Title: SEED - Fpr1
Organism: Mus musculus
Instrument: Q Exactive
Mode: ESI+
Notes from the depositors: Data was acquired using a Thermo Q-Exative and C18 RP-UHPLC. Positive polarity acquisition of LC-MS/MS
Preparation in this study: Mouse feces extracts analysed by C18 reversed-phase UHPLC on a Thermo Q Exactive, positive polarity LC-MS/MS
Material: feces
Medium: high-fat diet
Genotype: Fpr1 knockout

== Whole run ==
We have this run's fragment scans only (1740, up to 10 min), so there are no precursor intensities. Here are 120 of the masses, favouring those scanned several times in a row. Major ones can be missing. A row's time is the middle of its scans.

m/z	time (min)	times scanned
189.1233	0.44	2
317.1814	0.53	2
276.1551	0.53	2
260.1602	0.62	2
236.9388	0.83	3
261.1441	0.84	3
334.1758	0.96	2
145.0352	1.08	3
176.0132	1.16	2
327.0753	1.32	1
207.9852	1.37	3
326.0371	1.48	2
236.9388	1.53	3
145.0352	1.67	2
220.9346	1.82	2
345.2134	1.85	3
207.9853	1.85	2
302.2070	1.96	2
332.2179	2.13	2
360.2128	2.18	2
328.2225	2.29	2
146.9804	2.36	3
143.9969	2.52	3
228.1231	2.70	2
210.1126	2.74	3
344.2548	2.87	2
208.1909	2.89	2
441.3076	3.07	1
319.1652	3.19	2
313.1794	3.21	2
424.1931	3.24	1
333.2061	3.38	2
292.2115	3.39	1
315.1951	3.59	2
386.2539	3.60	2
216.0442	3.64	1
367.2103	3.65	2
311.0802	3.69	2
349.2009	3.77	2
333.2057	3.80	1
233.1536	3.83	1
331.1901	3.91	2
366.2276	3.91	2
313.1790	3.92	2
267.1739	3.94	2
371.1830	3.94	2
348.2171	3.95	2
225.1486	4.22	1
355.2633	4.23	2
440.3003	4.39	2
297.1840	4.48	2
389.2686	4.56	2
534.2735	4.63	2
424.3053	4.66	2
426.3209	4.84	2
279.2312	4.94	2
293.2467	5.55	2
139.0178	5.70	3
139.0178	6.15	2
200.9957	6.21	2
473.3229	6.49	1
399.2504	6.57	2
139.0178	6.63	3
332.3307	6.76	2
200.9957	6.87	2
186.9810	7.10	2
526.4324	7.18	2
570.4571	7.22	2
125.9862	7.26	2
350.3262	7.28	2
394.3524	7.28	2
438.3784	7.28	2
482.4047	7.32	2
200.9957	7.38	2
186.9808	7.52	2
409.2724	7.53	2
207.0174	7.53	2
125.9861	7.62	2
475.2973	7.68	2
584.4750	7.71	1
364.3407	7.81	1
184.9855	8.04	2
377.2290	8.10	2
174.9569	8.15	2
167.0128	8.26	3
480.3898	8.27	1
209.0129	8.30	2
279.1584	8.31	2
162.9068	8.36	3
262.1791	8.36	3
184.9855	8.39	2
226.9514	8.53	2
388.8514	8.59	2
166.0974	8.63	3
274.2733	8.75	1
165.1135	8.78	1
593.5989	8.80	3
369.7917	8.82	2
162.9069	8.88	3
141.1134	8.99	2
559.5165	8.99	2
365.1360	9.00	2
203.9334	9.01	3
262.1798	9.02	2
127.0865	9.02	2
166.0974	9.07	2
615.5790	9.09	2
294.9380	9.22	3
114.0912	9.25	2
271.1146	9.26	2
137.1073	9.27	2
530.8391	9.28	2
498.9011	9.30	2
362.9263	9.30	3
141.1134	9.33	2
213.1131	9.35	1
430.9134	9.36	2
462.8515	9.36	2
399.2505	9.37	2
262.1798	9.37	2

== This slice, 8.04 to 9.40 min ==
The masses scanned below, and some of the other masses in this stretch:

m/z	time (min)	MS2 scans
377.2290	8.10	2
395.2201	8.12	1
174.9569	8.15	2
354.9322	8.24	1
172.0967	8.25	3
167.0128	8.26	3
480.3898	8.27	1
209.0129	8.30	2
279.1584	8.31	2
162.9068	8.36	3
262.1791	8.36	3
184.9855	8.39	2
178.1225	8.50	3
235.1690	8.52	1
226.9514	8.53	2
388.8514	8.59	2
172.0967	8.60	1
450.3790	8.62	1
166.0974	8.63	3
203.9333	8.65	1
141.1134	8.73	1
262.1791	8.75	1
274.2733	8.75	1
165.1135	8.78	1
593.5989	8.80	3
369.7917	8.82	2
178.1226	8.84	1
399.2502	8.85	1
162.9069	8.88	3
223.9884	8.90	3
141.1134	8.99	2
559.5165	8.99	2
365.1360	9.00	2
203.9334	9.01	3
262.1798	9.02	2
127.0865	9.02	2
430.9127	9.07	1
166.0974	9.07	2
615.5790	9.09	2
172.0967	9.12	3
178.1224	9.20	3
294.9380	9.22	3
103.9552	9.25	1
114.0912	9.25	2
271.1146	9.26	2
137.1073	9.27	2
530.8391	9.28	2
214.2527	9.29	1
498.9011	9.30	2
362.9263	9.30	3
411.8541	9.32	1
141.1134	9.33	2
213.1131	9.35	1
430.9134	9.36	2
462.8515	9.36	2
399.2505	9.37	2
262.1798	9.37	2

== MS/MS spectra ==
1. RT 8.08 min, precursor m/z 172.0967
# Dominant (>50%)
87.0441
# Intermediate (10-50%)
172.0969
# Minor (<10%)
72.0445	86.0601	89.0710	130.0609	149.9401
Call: The ion is C8H14NO3+.
Peak assignments: 72.0445 = C3H6NO+ | 86.0601 = C4H8NO+ (loss of C4H6O2) | 87.0441 = C4H7O2+ (loss of C4H7NO) | 172.0969 = C8H14NO3+ (precursor)

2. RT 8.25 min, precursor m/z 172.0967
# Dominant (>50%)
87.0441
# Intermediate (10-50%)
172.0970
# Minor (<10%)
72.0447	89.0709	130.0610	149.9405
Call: The ion is C8H14NO3+.
Peak assignments: 72.0447 = C3H6NO+ | 87.0441 = C4H7O2+ (loss of C4H7NO) | 172.0970 = C8H14NO3+ (precursor)

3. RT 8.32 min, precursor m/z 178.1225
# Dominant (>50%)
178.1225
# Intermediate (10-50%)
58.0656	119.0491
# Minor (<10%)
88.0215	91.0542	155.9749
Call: The ion is C11H16NO+.
Chance of each structure for C11H16NO [M]+: 0.34 (3-formylphenyl)methyl-trimethylazanium, C[N+](C)(C)Cc1cccc(C=O)c1 | 0.27 (2-formylphenyl)methyl-trimethylazanium, C[N+](C)(C)Cc1ccccc1C=O | 0.16 trimethyl(phenacyl)azanium, C[N+](C)(C)CC(=O)c1ccccc1 | 0.04 (4-formylphenyl)methyl-trimethylazanium, C[N+](C)(C)Cc1ccc(C=O)cc1 | 0.19 not listed
Peak assignments: 58.0656 = C3H8N+ | 91.0542 = C7H7+ (loss of C4H9NO) | 119.0491 = C8H7O+ (loss of C3H9N) | 178.1225 = C11H16NO+ (precursor)

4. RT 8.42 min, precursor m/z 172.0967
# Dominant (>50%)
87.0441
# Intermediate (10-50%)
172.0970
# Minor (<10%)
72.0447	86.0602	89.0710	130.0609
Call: The ion is C8H14NO3+.
Peak assignments: 72.0447 = C3H6NO+ | 86.0602 = C4H8NO+ (loss of C4H6O2) | 87.0441 = C4H7O2+ (loss of C4H7NO) | 172.0970 = C8H14NO3+ (precursor)

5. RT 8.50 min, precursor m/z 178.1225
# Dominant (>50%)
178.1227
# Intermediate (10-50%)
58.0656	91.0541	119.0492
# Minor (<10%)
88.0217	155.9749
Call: The ion is C11H16NO+.
Chance of each structure for C11H16NO [M]+: 0.34 (3-formylphenyl)methyl-trimethylazanium, C[N+](C)(C)Cc1cccc(C=O)c1 | 0.27 (2-formylphenyl)methyl-trimethylazanium, C[N+](C)(C)Cc1ccccc1C=O | 0.16 trimethyl(phenacyl)azanium, C[N+](C)(C)CC(=O)c1ccccc1 | 0.04 (4-formylphenyl)methyl-trimethylazanium, C[N+](C)(C)Cc1ccc(C=O)cc1 | 0.19 not listed
Peak assignments: 58.0656 = C3H8N+ | 91.0541 = C7H7+ (loss of C4H9NO) | 119.0492 = C8H7O+ (loss of C3H9N) | 178.1227 = C11H16NO+ (precursor)

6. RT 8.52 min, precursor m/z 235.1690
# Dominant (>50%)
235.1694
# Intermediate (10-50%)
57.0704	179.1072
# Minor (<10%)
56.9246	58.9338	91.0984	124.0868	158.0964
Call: Ion C15H23O2+, likely [M+H]+ of C15H22O2; structure open.
Chance of each structure for C15H22O2 [M+H]+: 0.36 3,5-Ditert-butyl-4-hydroxybenzaldehyde, CC(C)(C)c1cc(C=O)cc(C(C)(C)C)c1O | 0.08 3,5-Di-tert-butylsalicylaldehyde, CC(C)(C)c1cc(C=O)c(O)c(C(C)(C)C)c1 | 0.56 not listed
Peak assignments: 57.0704 = C4H9+ | 179.1072 = C11H15O2+ (loss of C4H8) | 235.1694 = C15H23O2+ (precursor)

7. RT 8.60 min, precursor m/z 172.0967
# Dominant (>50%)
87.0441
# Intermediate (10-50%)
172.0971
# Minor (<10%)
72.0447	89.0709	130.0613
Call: The ion is C8H14NO3+.
Peak assignments: 72.0447 = C3H6NO+ | 87.0441 = C4H7O2+ (loss of C4H7NO) | 172.0971 = C8H14NO3+ (precursor)

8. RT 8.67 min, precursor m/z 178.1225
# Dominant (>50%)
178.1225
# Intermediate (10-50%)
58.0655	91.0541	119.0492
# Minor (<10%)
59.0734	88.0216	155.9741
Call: The ion is C11H16NO+.
Chance of each structure for C11H16NO [M]+: 0.34 (3-formylphenyl)methyl-trimethylazanium, C[N+](C)(C)Cc1cccc(C=O)c1 | 0.27 (2-formylphenyl)methyl-trimethylazanium, C[N+](C)(C)Cc1ccccc1C=O | 0.16 trimethyl(phenacyl)azanium, C[N+](C)(C)CC(=O)c1ccccc1 | 0.04 (4-formylphenyl)methyl-trimethylazanium, C[N+](C)(C)Cc1ccc(C=O)cc1 | 0.19 not listed
Peak assignments: 58.0655 = C3H8N+ | 91.0541 = C7H7+ (loss of C4H9NO) | 119.0492 = C8H7O+ (loss of C3H9N) | 178.1225 = C11H16NO+ (precursor)

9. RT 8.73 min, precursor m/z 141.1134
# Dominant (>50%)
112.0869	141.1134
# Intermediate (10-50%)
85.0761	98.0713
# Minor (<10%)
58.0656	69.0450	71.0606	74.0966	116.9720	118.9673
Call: Ion C6H13N4+, likely [M+H]+ of C6H12N4; structure open.
Peak assignments: 58.0656 = C3H8N+ (loss of C3H5N3) | 69.0450 = C3H5N2+ (loss of C3H8N2) | 71.0606 = C3H7N2+ (loss of C3H6N2) | 74.0966 = C4H12N+ (loss of C2HN3) | 85.0761 = C4H9N2+ (loss of C2H4N2) | 98.0713 = C4H8N3+ (loss of C2H5N) | 112.0869 = C5H10N3+ (loss of CH3N) | 141.1134 = C6H13N4+ (precursor)

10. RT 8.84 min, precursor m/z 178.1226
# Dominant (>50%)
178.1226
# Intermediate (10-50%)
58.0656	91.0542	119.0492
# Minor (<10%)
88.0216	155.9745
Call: The ion is C11H16NO+.
Chance of each structure for C11H16NO [M]+: 0.34 (3-formylphenyl)methyl-trimethylazanium, C[N+](C)(C)Cc1cccc(C=O)c1 | 0.27 (2-formylphenyl)methyl-trimethylazanium, C[N+](C)(C)Cc1ccccc1C=O | 0.16 trimethyl(phenacyl)azanium, C[N+](C)(C)CC(=O)c1ccccc1 | 0.04 (4-formylphenyl)methyl-trimethylazanium, C[N+](C)(C)Cc1ccc(C=O)cc1 | 0.19 not listed
Peak assignments: 58.0656 = C3H8N+ | 91.0542 = C7H7+ (loss of C4H9NO) | 119.0492 = C8H7O+ (loss of C3H9N) | 178.1226 = C11H16NO+ (precursor)

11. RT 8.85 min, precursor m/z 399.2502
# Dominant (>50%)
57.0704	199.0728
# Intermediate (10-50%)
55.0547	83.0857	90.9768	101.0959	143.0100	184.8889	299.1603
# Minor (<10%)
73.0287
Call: Tri(butoxyethyl)phosphate, CCCCOCCOP(=O)(OCCOCCCC)OCCOCCCC; C18H39O7P, [M+H]+. No standard was run.
Chance of each structure for C18H39O7P [M+H]+: 0.94 Tri(butoxyethyl)phosphate, CCCCOCCOP(=O)(OCCOCCCC)OCCOCCCC | 0.06 not listed
Peak assignments: 55.0547 = C4H7+ | 57.0704 = C4H9+ (*CCCC) | 73.0287 = C3H5O2+ | 83.0857 = C6H11+ | 101.0959 = C6H13O+ (*CCOCCCC) | 143.0100 = C2H8O5P+ | 199.0728 = C6H16O5P+

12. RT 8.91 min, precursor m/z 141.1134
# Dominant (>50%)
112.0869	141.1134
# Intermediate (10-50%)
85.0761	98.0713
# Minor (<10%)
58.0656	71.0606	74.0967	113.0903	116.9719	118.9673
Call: Level 2: Methenamine | C6H12N4 | [M+H]+ | N12CN3CN(C1)CN(C3)C2.
Peak assignments: 58.0656 = C3H8N+ (loss of C3H5N3) | 71.0606 = C3H7N2+ (loss of C3H6N2) | 85.0761 = C4H9N2+ (loss of C2H4N2) | 98.0713 = C4H8N3+ (loss of C2H5N) | 112.0869 = C5H10N3+ (loss of CH3N) | 141.1134 = C6H13N4+ (precursor)

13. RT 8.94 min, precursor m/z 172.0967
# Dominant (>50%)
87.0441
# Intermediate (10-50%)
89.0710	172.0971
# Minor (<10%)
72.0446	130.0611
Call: The ion is C8H14NO3+.
Peak assignments: 72.0446 = C3H6NO+ | 87.0441 = C4H7O2+ (loss of C4H7NO) | 172.0971 = C8H14NO3+ (precursor)

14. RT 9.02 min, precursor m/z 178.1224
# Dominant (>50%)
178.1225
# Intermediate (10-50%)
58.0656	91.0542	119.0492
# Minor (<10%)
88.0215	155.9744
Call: The ion is C11H16NO+.
Chance of each structure for C11H16NO [M]+: 0.34 (3-formylphenyl)methyl-trimethylazanium, C[N+](C)(C)Cc1cccc(C=O)c1 | 0.27 (2-formylphenyl)methyl-trimethylazanium, C[N+](C)(C)Cc1ccccc1C=O | 0.16 trimethyl(phenacyl)azanium, C[N+](C)(C)CC(=O)c1ccccc1 | 0.04 (4-formylphenyl)methyl-trimethylazanium, C[N+](C)(C)Cc1ccc(C=O)cc1 | 0.19 not listed
Peak assignments: 58.0656 = C3H8N+ | 91.0542 = C7H7+ (loss of C4H9NO) | 119.0492 = C8H7O+ (loss of C3H9N) | 178.1225 = C11H16NO+ (precursor)

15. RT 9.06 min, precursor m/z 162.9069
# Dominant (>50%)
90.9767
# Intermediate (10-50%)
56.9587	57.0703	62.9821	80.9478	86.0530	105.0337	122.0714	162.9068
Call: Reads as inorganic or metal-containing ion. A better scan would help confirm this.

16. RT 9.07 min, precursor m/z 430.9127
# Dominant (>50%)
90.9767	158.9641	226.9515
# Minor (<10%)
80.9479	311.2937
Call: Reads as salt cluster ion.

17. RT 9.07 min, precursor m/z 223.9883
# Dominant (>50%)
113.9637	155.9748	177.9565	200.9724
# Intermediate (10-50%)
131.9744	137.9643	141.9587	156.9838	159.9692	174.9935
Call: Reads as inorganic or metal-containing ion.

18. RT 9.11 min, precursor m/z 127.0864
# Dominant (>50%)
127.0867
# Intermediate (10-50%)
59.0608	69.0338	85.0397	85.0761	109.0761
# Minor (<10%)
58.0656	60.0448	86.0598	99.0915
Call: The ion is C6H11N2O+.
Peak assignments: 58.0656 = C3H8N+ (loss of C3H3NO) | 59.0608 = C2H7N2+ (loss of C4H4O) | 60.0448 = C2H6NO+ (loss of C4H5N) | 69.0338 = C4H5O+ (loss of C2H6N2) | 85.0397 = C3H5N2O+ (loss of C3H6) | 85.0761 = C4H9N2+ (loss of C2H2O) | 86.0598 = C4H8NO+ (loss of C2H3N) | 99.0915 = C5H11N2+ (loss of CO) | 109.0761 = C6H9N2+ (loss of H2O) | 127.0867 = C6H11N2O+ (precursor)

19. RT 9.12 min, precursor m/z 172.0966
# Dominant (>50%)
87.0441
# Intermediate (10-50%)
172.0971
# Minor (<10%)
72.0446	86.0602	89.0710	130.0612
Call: The ion is C8H14NO3+.
Peak assignments: 72.0446 = C3H6NO+ | 86.0602 = C4H8NO+ (loss of C4H6O2) | 87.0441 = C4H7O2+ (loss of C4H7NO) | 172.0971 = C8H14NO3+ (precursor)

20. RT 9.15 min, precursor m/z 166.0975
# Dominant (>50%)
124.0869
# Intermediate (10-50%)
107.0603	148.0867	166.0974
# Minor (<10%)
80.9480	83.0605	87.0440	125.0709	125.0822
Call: Ion C8H12N3O+, likely [M+H]+ of C8H11N3O; structure open.
Peak assignments: 83.0605 = C4H7N2+ (loss of C4H5NO) | 107.0603 = C6H7N2+ (loss of C2H5NO) | 124.0869 = C6H10N3+ (loss of C2H2O) | 125.0709 = C6H9N2O+ (loss of C2H3N) | 148.0867 = C8H10N3+ (loss of H2O) | 166.0974 = C8H12N3O+ (precursor)

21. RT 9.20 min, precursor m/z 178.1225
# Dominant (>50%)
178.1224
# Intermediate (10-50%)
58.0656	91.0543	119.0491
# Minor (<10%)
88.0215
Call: The ion is C11H16NO+.
Chance of each structure for C11H16NO [M]+: 0.34 (3-formylphenyl)methyl-trimethylazanium, C[N+](C)(C)Cc1cccc(C=O)c1 | 0.27 (2-formylphenyl)methyl-trimethylazanium, C[N+](C)(C)Cc1ccccc1C=O | 0.16 trimethyl(phenacyl)azanium, C[N+](C)(C)CC(=O)c1ccccc1 | 0.04 (4-formylphenyl)methyl-trimethylazanium, C[N+](C)(C)Cc1ccc(C=O)cc1 | 0.19 not listed
Peak assignments: 58.0656 = C3H8N+ | 91.0543 = C7H7+ (loss of C4H9NO) | 119.0491 = C8H7O+ (loss of C3H9N) | 178.1224 = C11H16NO+ (precursor)

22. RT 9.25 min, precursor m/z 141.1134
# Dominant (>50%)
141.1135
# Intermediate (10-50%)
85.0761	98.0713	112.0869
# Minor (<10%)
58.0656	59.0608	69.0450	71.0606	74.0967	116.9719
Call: [M+H]+, C6H12N4, C1N2CN3CN1CN(C2)C3, Methenamine [level 2].
Peak assignments: 58.0656 = C3H8N+ (loss of C3H5N3) | 71.0606 = C3H7N2+ (loss of C3H6N2) | 85.0761 = C4H9N2+ (loss of C2H4N2) | 98.0713 = C4H8N3+ (loss of C2H5N) | 112.0869 = C5H10N3+ (loss of CH3N) | 141.1135 = C6H13N4+ (precursor)

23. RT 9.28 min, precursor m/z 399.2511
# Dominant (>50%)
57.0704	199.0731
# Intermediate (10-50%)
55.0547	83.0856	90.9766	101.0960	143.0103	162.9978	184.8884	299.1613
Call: Tri(butoxyethyl)phosphate, CCCCOCCOP(=O)(OCCOCCCC)OCCOCCCC; C18H39O7P, [M+H]+. No standard was run.
Chance of each structure for C18H39O7P [M+H]+: 0.94 Tri(butoxyethyl)phosphate, CCCCOCCOP(=O)(OCCOCCCC)OCCOCCCC | 0.06 not listed
Peak assignments: 55.0547 = C4H7+ | 57.0704 = C4H9+ (*CCCC) | 83.0856 = C6H11+ | 101.0960 = C6H13O+ (*CCOCCCC) | 143.0103 = C2H8O5P+ | 199.0731 = C6H16O5P+ | 299.1613 = C12H28O6P+ (*OP(=O)(OCCOCCCC)OCCOCCCC)

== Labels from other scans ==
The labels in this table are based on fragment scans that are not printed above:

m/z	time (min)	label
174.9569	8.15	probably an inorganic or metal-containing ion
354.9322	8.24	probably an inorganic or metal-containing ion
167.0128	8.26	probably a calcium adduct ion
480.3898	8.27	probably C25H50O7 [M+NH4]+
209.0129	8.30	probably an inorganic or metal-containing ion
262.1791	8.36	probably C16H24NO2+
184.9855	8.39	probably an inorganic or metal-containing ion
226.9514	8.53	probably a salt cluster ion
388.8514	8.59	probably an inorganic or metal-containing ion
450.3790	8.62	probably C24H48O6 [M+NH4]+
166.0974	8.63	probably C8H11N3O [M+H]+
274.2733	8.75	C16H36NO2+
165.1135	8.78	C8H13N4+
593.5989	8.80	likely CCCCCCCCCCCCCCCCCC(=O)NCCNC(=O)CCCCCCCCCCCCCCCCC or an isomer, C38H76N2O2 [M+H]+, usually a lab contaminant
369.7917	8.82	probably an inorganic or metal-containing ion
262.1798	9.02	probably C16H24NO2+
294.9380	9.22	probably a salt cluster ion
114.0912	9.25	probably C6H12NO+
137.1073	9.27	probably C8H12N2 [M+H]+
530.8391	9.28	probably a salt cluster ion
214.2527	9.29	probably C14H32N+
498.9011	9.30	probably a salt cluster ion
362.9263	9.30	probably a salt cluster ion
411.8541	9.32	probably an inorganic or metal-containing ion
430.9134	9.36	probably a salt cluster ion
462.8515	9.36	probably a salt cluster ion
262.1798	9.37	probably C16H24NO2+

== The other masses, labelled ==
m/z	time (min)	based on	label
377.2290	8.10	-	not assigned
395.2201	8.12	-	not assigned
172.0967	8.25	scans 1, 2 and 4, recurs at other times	C8H14NO3+ (perhaps background, or a peak's tail)
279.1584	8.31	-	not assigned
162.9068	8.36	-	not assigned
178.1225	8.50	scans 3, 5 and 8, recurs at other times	C11H16NO+ (perhaps background, or a peak's tail)
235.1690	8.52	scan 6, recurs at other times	probably C15H22O2 [M+H]+ (perhaps background, or a peak's tail)
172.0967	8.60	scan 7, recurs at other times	C8H14NO3+ (perhaps background, or a peak's tail)
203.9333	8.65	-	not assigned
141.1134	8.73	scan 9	probably C6H12N4 [M+H]+
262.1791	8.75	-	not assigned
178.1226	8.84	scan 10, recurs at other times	C11H16NO+ (perhaps background, or a peak's tail)
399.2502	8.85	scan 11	Tri(butoxyethyl)phosphate, C18H39O7P [M+H]+, usually a lab contaminant
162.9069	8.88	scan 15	probably an inorganic or metal-containing ion
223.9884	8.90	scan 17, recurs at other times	probably an inorganic or metal-containing ion (perhaps background, or a peak's tail)
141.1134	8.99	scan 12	putatively Methenamine, C6H12N4 [M+H]+, usually a lab contaminant
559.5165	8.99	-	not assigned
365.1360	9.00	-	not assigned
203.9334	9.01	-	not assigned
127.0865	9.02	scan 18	C6H11N2O+
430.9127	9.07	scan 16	probably a salt cluster ion
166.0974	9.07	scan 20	probably C8H11N3O [M+H]+
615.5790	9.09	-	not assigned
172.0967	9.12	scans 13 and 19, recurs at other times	C8H14NO3+ (perhaps background, or a peak's tail)
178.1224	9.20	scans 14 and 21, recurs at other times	C11H16NO+ (perhaps background, or a peak's tail)
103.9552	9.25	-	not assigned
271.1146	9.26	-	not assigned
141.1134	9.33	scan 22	putatively Methenamine, C6H12N4 [M+H]+, usually a lab contaminant
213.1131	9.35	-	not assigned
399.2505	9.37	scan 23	Tri(butoxyethyl)phosphate, C18H39O7P [M+H]+, usually a lab contaminant